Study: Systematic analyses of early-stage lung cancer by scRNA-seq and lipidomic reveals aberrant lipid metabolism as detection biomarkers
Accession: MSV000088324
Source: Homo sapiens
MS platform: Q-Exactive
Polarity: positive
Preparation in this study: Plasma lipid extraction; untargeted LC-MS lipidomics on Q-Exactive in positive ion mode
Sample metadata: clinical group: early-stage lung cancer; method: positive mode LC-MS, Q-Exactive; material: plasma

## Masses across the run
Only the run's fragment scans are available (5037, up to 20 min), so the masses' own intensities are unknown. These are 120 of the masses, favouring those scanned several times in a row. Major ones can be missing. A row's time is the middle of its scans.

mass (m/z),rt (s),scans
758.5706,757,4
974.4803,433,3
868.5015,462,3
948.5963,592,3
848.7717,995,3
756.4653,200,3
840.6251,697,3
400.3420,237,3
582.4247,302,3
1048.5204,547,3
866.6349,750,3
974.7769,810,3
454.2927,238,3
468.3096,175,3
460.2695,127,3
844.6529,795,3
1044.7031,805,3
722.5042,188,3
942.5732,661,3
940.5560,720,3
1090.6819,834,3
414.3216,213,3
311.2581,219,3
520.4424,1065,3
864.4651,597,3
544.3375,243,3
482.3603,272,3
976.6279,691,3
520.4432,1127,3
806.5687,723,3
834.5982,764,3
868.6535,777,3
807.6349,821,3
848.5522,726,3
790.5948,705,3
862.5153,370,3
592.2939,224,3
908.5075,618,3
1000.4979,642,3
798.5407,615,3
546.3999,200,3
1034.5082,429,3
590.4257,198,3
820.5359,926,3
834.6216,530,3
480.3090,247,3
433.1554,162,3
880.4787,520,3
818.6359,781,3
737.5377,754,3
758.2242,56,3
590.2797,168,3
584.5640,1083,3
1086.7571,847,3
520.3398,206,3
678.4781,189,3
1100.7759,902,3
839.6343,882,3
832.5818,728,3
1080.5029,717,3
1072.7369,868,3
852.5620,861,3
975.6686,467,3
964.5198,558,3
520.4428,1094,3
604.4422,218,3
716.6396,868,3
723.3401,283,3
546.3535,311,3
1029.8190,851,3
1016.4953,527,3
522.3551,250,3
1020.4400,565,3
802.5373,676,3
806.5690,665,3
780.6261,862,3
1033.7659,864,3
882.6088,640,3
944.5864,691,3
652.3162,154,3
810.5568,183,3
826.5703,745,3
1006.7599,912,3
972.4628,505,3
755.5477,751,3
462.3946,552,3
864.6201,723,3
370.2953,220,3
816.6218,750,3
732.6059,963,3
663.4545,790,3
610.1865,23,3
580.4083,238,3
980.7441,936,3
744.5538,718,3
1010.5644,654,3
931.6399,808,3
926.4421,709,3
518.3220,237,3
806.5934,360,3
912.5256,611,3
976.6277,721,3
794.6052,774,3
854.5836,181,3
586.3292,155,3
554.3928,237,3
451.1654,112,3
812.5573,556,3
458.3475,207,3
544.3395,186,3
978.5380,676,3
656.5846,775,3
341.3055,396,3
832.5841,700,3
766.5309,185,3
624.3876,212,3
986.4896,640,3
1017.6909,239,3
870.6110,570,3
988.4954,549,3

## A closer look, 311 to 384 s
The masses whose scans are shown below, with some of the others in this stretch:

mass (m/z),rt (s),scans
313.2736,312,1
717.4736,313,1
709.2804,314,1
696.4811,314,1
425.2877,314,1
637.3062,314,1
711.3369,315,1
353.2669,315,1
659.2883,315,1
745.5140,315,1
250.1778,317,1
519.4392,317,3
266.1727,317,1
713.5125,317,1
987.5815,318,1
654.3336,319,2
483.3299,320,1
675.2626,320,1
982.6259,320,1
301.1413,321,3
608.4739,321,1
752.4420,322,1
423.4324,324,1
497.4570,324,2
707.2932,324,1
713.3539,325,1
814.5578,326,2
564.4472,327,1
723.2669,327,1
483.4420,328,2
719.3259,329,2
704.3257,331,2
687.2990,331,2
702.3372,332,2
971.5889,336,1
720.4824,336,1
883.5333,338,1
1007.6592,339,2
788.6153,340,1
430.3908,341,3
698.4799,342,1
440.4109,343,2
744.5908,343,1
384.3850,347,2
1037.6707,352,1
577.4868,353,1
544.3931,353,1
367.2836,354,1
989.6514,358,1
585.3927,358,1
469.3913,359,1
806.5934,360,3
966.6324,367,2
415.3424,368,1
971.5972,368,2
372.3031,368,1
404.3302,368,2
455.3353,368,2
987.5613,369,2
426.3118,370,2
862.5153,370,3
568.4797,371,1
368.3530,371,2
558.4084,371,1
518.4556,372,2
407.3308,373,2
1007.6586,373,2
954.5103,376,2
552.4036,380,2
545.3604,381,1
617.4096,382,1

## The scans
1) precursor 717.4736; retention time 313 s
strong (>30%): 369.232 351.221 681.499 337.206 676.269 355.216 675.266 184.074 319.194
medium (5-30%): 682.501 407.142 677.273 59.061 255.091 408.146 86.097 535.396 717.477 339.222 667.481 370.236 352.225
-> Mass differences fit HCl to 681.499. Fragments with one fitting formula: 86.097 C5H12N+, 59.061 C2H7N2+. Formula: undetermined. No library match.

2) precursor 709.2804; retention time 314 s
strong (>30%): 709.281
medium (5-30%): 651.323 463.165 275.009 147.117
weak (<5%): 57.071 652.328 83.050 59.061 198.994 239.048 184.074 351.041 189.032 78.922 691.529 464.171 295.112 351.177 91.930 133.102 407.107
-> Fragments with one fitting formula: 59.061 C2H7N2+, 57.071 C4H9+. Formula: undetermined. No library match.

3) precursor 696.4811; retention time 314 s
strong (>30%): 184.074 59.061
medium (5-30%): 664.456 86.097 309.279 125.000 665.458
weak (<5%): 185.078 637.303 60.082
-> Mass differences fit CH4O to 664.456. Fragments with one fitting formula: 86.097 C5H12N+, 59.061 C2H7N2+. Formula: undetermined. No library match.

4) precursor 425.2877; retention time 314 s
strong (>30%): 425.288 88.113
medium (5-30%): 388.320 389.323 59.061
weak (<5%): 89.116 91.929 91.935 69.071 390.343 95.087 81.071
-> Fragments with one fitting formula: 88.113 C5H14N+, 59.061 C2H7N2+. Formula: undetermined. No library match.

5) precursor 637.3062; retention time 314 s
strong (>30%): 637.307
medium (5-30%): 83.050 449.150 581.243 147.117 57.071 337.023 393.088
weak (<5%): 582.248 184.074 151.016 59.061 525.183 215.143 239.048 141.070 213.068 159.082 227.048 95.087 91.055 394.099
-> Ion formula probably C33H51O8P2+. Estimated probability 0.76.
Assigned peaks:
- 57.071 C4H9+
- 83.050 C5H7O+
- 91.055 C7H7+
- 95.087 C7H11+
- 141.070 C11H9+
- 147.117 C11H15+
- 151.016 C4H8O4P+
- 159.082 C11H11O+
- 213.068 C10H14O3P+
- 215.143 C15H19O+
- 227.048 C10H12O4P+
- 239.048 C11H12O4P+
- 393.088 C15H23O8P2+
- 449.150 C19H31O8P2+
- 525.183 C25H35O8P2+
- 581.243 C29H43O8P2+ (C4H8 lost)
- 637.307 C33H51O8P2+ (precursor)

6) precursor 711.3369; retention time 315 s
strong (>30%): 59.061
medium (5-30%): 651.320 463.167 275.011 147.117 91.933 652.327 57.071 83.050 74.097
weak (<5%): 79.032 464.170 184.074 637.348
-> Mass differences fit C2H4O2 to 651.320. Fragments with one fitting formula: 147.117 C11H15+, 83.050 C5H7O+, 74.097 C4H12N+, 59.061 C2H7N2+, 57.071 C4H9+. Formula: undetermined. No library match.

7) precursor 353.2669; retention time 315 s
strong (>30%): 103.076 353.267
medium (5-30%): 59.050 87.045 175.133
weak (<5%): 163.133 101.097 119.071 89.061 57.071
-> Candidate ion formulas, none certain: C21H37O4+ 0.54. Top candidate: [M+H]+ of C21H36O4. If C21H37O4+: fragment formulas: 175.133 C9H19O3+, 103.076 C5H11O2+, 87.045 C4H7O2+, 59.050 C3H7O+. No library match.

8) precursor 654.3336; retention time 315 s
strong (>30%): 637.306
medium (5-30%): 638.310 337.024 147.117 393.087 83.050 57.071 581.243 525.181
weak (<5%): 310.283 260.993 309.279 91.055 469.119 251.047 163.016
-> Tentatively CC(C)(C)c1ccc(OP2(=O)OCC3(CO2)COP(=O)(Oc2ccc(C(C)(C)C)cc2C(C)(C)C)OC3)c(C(C)(C)C)c1 (C33H50O8P2, [M+NH4]+). Estimated probability 0.62.
Candidates for C33H50O8P2 [M+NH4]+, with the chance of each:
- 0.62 CC(C)(C)c1ccc(OP2(=O)OCC3(CO2)COP(=O)(Oc2ccc(C(C)(C)C)cc2C(C)(C)C)OC3)c(C(C)(C)C)c1
- 0.38 something else
Assigned peaks:
- 57.071 C4H9+
- 83.050 C5H7O+
- 147.117 C11H15+
- 260.993 C5H11O8P2+
- 393.087 C15H23O8P2+
- 525.181 C25H35O8P2+
- 581.243 C29H43O8P2+ (C4H11N lost)
- 637.306 C33H51O8P2+ (NH3 lost)

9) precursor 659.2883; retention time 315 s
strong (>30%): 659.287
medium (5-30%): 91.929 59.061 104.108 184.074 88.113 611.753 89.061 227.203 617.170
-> Appears at about the same time as scan 8, and together they fit one molecule, C33H50O8P2, as [M+NH4]+ there and [M+Na]+ here. The ion is then C33H50NaO8P2+.

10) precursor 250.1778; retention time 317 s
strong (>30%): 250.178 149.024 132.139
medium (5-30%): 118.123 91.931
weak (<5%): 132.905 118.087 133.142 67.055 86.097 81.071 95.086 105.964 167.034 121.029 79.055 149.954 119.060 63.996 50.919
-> Composition C13H25NNaO2+; not identified further. This ion alone may not settle the call.

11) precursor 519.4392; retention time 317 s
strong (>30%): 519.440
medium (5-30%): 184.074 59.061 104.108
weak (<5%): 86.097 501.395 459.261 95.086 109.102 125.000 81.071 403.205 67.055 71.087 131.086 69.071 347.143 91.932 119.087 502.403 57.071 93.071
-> Fragments with one fitting formula: 131.086 C10H11+, 119.087 C9H11+, 109.102 C8H13+, 104.108 C5H14NO+, 95.086 C7H11+, 93.071 C7H9+, 86.097 C5H12N+, 81.071 C6H9+, 71.087 C5H11+, 69.071 C5H9+, 67.055 C5H7+, 59.061 C2H7N2+, 57.071 C4H9+. Formula: undetermined. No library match.

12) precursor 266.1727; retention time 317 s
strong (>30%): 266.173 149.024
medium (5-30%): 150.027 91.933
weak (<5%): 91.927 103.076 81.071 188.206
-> Composition C13H25NNaO3+; not identified further. This ion alone may not settle the call.

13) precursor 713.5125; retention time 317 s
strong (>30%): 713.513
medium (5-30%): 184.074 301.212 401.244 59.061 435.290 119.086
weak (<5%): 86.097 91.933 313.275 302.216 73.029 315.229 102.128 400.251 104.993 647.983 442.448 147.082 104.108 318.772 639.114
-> Fragments with one fitting formula: 119.086 C9H11+, 104.108 C5H14NO+, 102.128 C6H16N+, 86.097 C5H12N+, 73.029 C3H5O2+, 59.061 C2H7N2+. Formula: undetermined. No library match.

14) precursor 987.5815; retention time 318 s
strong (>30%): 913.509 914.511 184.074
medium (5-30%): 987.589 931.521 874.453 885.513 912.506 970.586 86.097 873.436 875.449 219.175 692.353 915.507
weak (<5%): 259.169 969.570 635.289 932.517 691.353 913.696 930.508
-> Mass differences fit C4H8 to 931.521. Fragments with one fitting formula: 86.097 C5H12N+. Formula: undetermined. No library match.

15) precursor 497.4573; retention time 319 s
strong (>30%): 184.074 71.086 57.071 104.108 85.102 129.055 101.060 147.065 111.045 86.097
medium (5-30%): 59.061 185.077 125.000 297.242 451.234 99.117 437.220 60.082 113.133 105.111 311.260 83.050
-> Fragments with one fitting formula: 113.133 C8H17+, 104.108 C5H14NO+, 99.117 C7H15+, 86.097 C5H12N+, 85.102 C6H13+, 83.050 C5H7O+, 71.086 C5H11+, 60.082 C3H10N+, 59.061 C2H7N2+, 57.071 C4H9+. Formula: undetermined. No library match.

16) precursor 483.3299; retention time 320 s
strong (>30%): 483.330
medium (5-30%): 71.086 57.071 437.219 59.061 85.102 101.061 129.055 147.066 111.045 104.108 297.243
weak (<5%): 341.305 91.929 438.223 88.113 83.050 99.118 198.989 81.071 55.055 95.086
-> Fragments with one fitting formula: 104.108 C5H14NO+, 99.118 C7H15+, 95.086 C7H11+, 88.113 C5H14N+, 85.102 C6H13+, 83.050 C5H7O+, 81.071 C6H9+, 71.086 C5H11+, 59.061 C2H7N2+, 57.071 C4H9+, 55.055 C4H7+. Formula: undetermined. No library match.

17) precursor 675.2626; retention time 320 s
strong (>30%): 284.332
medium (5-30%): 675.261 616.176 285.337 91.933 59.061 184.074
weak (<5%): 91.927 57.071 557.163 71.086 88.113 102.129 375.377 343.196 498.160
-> Appears at about the same time as scan 8, and together they fit one molecule, C33H50O8P2, as [M+NH4]+ there and [M+K]+ here. The ion is then C33H50KO8P2+.

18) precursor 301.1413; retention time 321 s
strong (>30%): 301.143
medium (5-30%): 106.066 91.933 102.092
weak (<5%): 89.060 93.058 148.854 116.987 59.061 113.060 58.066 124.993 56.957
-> Fragments with one fitting formula: 106.066 C7H8N+, 89.060 C4H9O2+, 59.061 C2H7N2+, 58.066 C3H8N+. Formula: undetermined. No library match.

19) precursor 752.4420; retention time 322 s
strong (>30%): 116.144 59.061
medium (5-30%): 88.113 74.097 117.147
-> Fragments with one fitting formula: 116.144 C7H18N+, 88.113 C5H14N+, 74.097 C4H12N+, 59.061 C2H7N2+. Formula: undetermined. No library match.

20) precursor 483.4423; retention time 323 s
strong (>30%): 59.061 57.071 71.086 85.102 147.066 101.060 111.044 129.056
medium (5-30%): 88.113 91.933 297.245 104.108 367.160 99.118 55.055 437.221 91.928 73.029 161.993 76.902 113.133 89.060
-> C30H59O4+; most likely C30H58O4 as [M+H]+. No structure assigned. Estimated probability 0.96.
Candidates for C30H58O4 [M+H]+, with the chance of each:
- 0.24 bis(10-methylundecyl) hexanedioate, CC(C)CCCCCCCCCOC(=O)CCCCC(=O)OCCCCCCCCCC(C)C
- 0.09 didodecyl hexanedioate, CCCCCCCCCCCCOC(=O)CCCCC(=O)OCCCCCCCCCCCC
- 0.05 bis(2-ethyldecyl) hexanedioate, CCCCCCCCC(CC)COC(=O)CCCCC(=O)OCC(CC)CCCCCCCC
- 0.04 bis(2-butyloctyl) hexanedioate, CCCCCCC(CCCC)COC(=O)CCCCC(=O)OCC(CCCC)CCCCCC
- 0.58 something else
Assigned peaks:
- 55.055 C4H7+
- 57.071 C4H9+
- 71.086 C5H11+
- 73.029 C3H5O2+
- 85.102 C6H13+
- 99.118 C7H15+
- 101.060 C5H9O2+
- 111.044 C6H7O2+
- 113.133 C8H17+
- 129.056 C6H9O3+
- 147.066 C6H11O4+
- 297.245 C18H33O3+

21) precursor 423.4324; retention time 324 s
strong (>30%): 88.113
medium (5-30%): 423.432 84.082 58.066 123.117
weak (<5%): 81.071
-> [M+H]+ of C27H54N2O; probably N-(2,2,6,6-tetramethylpiperidin-4-yl)octadecanamide, CCCCCCCCCCCCCCCCCC(=O)NC1CC(C)(C)NC(C)(C)C1 or a near isomer. Estimated probability 0.74.
Assigned peaks:
- 58.066 C3H8N+
- 84.082 C5H10N+
- 88.113 C5H14N+
- 123.117 C9H15+
- 423.432 C27H55N2O+ (precursor)

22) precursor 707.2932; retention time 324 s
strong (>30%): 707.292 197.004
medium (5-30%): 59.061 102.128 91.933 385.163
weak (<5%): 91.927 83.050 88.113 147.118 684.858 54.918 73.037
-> Fragments with one fitting formula: 147.118 C11H15+, 102.128 C6H16N+, 88.113 C5H14N+, 83.050 C5H7O+, 59.061 C2H7N2+. Candidate ion formulas, none certain: C39H44N2NaO9+ 0.12. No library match.

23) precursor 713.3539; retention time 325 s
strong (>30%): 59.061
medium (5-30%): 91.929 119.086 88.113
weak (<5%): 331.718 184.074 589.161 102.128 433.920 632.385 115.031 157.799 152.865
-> Fragments with one fitting formula: 119.086 C9H11+, 88.113 C5H14N+, 59.061 C2H7N2+. Formula: undetermined. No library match.

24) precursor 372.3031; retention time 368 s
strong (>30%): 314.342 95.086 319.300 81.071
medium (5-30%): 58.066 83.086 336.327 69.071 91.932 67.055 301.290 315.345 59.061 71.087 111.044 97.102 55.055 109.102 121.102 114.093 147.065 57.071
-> Mass differences fit HCl to 336.327. Fragments with one fitting formula: 121.102 C9H13+, 114.093 C6H12NO+, 109.102 C8H13+, 97.102 C7H13+, 95.086 C7H11+, 83.086 C6H11+, 81.071 C6H9+, 71.087 C5H11+, 69.071 C5H9+, 67.055 C5H7+, 59.061 C2H7N2+, 58.066 C3H8N+, 57.071 C4H9+, 55.055 C4H7+. Formula: undetermined. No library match.

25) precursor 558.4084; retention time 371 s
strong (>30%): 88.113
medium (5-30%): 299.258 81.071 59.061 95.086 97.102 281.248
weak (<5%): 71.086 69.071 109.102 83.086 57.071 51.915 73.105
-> Fragments with one fitting formula: 97.102 C7H13+, 95.086 C7H11+, 88.113 C5H14N+, 81.071 C6H9+, 59.061 C2H7N2+. Formula: undetermined. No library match.

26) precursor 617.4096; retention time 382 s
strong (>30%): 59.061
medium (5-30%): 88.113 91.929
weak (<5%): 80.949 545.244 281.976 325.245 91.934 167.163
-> Fragments with one fitting formula: 88.113 C5H14N+, 59.061 C2H7N2+. Formula: undetermined. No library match.

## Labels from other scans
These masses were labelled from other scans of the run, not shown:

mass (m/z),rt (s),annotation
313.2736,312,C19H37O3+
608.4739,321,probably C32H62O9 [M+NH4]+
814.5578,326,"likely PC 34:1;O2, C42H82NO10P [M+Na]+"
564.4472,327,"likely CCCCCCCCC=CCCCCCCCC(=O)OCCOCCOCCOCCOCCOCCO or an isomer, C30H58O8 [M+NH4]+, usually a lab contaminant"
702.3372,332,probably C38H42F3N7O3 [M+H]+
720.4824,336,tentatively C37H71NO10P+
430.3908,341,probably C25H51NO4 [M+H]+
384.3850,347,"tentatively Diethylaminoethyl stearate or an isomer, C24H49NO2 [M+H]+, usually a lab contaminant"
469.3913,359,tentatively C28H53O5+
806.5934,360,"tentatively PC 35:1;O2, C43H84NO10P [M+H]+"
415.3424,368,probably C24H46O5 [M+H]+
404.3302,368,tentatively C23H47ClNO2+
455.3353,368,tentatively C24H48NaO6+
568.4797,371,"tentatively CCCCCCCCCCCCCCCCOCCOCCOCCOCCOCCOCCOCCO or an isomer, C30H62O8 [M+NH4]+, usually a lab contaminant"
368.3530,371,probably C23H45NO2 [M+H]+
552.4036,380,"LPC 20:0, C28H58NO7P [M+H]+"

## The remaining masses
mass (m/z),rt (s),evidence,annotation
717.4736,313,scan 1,not assigned
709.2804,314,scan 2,not assigned
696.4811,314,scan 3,not assigned
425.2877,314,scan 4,not assigned
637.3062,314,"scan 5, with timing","probably [M+H]+ of the molecule that gives 654.3336 (C33H50O8P2), usually a lab contaminant"
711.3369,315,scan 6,not assigned
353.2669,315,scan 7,not assigned
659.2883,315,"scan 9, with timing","probably [M+Na]+ of the molecule that gives 654.3336 (C33H50O8P2), usually a lab contaminant"
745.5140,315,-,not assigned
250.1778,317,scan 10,probably C13H25NNaO2+
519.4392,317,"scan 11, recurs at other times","not assigned (perhaps background, or a peak's tail)"
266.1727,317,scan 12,probably C13H25NNaO3+
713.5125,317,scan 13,not assigned
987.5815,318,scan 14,not assigned
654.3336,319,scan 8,"tentatively CC(C)(C)c1ccc(OP2(=O)OCC3(CO2)COP(=O)(Oc2ccc(C(C)(C)C)cc2C(C)(C)C)OC3)c(C(C)(C)C)c1, C33H50O8P2 [M+NH4]+, usually a lab contaminant"
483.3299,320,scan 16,not assigned
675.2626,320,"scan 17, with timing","probably [M+K]+ of the molecule that gives 654.3336 (C33H50O8P2), usually a lab contaminant"
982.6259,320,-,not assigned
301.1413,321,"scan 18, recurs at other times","not assigned (perhaps background, or a peak's tail)"
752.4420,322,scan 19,not assigned
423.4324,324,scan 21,"likely N-(2,2,6,6-tetramethylpiperidin-4-yl)octadecanamide or an isomer, C27H54N2O [M+H]+, usually a lab contaminant"
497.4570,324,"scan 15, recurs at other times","not assigned (perhaps background, or a peak's tail)"
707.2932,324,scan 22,not assigned
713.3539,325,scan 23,not assigned
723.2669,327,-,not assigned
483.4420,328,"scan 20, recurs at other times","probably C30H58O4 [M+H]+ (perhaps background, or a peak's tail)"
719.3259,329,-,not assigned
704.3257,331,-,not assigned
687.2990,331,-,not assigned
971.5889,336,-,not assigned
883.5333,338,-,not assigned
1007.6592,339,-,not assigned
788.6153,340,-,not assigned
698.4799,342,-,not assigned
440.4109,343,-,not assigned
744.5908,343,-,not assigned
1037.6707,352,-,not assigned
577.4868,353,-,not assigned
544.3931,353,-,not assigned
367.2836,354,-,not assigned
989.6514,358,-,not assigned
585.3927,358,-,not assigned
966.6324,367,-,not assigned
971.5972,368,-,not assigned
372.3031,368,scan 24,not assigned
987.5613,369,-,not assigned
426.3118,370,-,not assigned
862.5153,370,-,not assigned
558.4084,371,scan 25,not assigned
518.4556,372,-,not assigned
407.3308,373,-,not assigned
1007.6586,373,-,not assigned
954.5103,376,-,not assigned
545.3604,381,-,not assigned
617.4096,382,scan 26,not assigned

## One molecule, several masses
- At 319 s, 4 masses probably come from one molecule, tentatively CC(C)(C)c1ccc(OP2(=O)OCC3(CO2)COP(=O)(Oc2ccc(C(C)(C)C)cc2C(C)(C)C)OC3)c(C(C)(C)C)c1 (C33H50O8P2), usually a lab contaminant: 654.3336 [M+NH4]+, 637.3062 [M+H]+, 659.2883 [M+Na]+ and 675.2626 [M+K]+.